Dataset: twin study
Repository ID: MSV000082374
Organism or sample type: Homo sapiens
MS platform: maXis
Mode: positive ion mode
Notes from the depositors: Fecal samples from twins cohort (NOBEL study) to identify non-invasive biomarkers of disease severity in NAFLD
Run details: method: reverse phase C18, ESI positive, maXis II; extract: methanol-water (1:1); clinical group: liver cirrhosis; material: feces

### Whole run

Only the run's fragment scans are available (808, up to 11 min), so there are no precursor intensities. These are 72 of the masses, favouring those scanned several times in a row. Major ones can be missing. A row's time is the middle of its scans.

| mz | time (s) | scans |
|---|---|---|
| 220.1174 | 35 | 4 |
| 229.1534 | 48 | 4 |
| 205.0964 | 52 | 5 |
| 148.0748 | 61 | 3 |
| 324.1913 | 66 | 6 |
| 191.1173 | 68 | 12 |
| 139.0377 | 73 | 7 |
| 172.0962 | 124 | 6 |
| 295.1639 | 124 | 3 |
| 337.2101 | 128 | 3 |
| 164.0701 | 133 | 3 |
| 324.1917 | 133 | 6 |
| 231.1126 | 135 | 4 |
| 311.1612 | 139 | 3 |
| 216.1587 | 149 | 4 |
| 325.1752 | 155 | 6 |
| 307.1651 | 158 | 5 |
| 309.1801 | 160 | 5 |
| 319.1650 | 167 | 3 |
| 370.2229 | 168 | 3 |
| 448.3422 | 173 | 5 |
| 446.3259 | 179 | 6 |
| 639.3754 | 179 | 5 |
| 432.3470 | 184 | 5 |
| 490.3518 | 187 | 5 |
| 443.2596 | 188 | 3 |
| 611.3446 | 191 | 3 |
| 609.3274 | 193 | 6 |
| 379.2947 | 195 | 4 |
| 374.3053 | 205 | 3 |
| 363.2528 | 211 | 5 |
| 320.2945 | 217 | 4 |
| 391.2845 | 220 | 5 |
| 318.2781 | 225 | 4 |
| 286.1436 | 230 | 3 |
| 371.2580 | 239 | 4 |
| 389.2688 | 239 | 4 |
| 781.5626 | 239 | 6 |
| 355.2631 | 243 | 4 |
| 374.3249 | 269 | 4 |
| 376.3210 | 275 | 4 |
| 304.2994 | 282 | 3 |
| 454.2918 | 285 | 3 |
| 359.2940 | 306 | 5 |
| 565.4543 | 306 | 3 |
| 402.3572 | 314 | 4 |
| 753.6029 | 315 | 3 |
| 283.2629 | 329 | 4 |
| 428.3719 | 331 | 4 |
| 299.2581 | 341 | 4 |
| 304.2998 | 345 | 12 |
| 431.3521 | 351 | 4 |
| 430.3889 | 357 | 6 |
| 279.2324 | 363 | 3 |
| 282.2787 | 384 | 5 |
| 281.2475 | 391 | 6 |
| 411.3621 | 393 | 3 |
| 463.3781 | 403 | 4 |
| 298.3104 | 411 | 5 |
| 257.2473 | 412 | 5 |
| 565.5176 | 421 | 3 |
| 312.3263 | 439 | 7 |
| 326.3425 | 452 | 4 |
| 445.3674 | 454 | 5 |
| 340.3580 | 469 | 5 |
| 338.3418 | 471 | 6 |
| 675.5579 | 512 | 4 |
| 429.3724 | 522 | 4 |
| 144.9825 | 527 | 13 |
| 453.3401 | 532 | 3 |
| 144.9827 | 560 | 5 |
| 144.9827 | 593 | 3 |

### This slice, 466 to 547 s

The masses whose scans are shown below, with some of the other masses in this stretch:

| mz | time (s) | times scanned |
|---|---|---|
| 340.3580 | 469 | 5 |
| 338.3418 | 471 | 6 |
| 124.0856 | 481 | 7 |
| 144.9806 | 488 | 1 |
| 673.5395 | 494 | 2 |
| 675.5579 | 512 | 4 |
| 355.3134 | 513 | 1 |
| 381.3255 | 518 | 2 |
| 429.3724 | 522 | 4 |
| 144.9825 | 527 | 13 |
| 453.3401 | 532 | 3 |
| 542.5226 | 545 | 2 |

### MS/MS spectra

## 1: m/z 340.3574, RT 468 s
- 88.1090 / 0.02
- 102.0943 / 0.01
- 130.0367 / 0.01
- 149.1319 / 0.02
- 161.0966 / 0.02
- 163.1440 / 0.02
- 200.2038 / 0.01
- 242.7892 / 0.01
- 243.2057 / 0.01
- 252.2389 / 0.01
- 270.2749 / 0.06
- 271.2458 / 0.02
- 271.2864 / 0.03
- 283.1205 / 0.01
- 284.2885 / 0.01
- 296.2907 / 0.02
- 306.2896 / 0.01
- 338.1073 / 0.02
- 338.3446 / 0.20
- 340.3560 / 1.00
Ion formula probably C22H46NO+. A better scan would help confirm this.

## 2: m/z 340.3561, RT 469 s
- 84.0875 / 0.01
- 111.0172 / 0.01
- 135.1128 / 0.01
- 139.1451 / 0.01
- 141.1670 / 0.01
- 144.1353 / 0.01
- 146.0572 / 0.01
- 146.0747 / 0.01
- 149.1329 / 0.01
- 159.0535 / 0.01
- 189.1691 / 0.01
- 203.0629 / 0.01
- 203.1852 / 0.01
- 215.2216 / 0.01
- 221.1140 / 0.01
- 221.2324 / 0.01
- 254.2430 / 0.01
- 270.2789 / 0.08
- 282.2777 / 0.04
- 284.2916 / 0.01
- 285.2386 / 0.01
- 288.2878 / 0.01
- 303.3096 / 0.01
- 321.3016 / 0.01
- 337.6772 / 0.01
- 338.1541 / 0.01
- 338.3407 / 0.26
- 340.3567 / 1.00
Ion formula probably C22H46NO+.

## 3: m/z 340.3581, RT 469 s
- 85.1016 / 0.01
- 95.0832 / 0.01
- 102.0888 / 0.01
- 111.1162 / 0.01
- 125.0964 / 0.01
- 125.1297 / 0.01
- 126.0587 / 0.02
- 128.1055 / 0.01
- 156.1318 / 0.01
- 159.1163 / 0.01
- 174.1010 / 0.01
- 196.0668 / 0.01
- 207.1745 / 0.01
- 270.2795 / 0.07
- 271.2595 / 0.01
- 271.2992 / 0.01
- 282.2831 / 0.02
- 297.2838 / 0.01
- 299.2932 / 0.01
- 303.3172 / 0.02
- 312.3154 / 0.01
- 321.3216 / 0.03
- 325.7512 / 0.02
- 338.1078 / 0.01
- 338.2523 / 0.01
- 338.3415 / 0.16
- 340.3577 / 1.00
Ion formula probably C22H46NO+.

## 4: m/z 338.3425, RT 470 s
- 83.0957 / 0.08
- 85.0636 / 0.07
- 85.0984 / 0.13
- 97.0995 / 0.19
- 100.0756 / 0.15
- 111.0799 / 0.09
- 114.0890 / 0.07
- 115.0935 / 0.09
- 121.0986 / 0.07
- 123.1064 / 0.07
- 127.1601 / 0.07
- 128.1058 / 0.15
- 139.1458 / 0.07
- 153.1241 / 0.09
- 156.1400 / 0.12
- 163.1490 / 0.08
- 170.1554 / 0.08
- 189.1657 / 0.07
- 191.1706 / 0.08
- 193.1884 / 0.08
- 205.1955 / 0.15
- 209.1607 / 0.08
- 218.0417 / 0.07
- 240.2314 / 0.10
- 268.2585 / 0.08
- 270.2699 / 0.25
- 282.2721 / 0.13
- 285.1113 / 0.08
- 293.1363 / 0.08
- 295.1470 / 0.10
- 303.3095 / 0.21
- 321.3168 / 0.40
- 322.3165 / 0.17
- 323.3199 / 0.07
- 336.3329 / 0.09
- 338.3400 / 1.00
Ion formula probably C22H44NO+.

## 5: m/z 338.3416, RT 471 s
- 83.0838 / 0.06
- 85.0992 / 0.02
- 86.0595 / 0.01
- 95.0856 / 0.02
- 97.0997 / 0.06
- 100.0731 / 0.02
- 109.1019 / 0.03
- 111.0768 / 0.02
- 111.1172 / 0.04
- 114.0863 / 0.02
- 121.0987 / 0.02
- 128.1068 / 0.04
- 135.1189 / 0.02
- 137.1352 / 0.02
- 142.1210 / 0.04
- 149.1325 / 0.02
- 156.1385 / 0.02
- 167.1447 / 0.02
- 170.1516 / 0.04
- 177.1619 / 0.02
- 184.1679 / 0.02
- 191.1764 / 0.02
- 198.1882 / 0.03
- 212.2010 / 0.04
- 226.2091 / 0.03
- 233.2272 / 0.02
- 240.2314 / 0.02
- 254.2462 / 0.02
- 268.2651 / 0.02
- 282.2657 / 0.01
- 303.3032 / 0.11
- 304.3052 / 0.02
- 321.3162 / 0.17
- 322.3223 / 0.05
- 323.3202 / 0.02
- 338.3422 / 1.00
Composition C22H44NO+; not identified further.
Assigned peaks:
m/z 83.0838 C6H11+
m/z 86.0595 C4H8NO+
m/z 95.0856 C7H11+
m/z 97.0997 C7H13+
m/z 109.1019 C8H13+
m/z 111.1172 C8H15+
m/z 128.1068 C7H14NO+
m/z 142.1210 C8H16NO+
m/z 149.1325 C11H17+
m/z 156.1385 C9H18NO+
m/z 170.1516 C10H20NO+
m/z 177.1619 C13H21+
m/z 184.1679 C11H22NO+
m/z 212.2010 C13H26NO+
m/z 240.2314 C15H30NO+ (C7H14 lost)
m/z 254.2462 C16H32NO+ (C6H12 lost)
m/z 303.3032 C22H39+ (H2O + NH3 lost)
m/z 338.3422 C22H44NO+ (precursor)

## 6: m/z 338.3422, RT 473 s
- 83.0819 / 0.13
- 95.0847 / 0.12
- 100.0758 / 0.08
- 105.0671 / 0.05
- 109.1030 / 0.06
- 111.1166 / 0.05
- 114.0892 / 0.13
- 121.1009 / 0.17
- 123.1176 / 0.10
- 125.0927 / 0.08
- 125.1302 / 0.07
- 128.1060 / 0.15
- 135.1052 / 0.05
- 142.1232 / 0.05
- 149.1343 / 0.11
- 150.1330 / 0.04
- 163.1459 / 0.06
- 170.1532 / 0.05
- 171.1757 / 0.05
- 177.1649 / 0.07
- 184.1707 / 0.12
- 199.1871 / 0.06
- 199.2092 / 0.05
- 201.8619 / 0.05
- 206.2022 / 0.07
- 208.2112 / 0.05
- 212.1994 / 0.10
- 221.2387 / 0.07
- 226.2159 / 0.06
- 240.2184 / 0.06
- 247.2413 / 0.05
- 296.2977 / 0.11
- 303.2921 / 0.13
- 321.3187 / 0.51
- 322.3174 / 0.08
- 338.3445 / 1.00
Fragments with one fitting formula: 142.1232 C8H16NO+, 121.1009 C9H13+, 111.1166 C8H15+, 95.0847 C7H11+.

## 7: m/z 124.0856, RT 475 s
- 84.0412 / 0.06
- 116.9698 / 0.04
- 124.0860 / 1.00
Ion formula probably C6H10N3+. A better scan would help confirm this.

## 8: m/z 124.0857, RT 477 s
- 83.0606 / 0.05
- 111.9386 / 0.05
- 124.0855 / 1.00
Composition C6H10N3+; not identified further. A better scan would help confirm this.

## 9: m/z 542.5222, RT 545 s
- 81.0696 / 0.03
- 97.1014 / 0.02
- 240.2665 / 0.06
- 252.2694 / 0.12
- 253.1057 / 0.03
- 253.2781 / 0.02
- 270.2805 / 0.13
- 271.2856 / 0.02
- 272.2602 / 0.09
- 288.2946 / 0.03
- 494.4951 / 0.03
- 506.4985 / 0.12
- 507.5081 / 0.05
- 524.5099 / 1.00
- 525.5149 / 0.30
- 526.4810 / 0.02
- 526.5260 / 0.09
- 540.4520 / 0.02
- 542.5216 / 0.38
Mass differences fit H2O to 524.5099, 2 H2O to 506.4985.

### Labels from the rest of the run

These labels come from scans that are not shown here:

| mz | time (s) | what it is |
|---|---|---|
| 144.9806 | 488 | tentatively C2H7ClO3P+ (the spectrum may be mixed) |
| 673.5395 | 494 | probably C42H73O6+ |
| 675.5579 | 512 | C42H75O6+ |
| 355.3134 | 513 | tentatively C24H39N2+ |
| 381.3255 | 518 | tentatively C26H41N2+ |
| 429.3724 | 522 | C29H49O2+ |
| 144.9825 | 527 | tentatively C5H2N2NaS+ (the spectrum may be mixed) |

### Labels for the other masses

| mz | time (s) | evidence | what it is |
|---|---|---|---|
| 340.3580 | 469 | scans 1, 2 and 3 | tentatively C22H46NO+ |
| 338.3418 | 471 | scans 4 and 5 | tentatively C22H44NO+ |
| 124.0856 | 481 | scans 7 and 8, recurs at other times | tentatively C6H10N3+ (perhaps background, or a peak's tail) |
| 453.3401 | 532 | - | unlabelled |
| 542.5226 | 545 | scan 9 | unlabelled |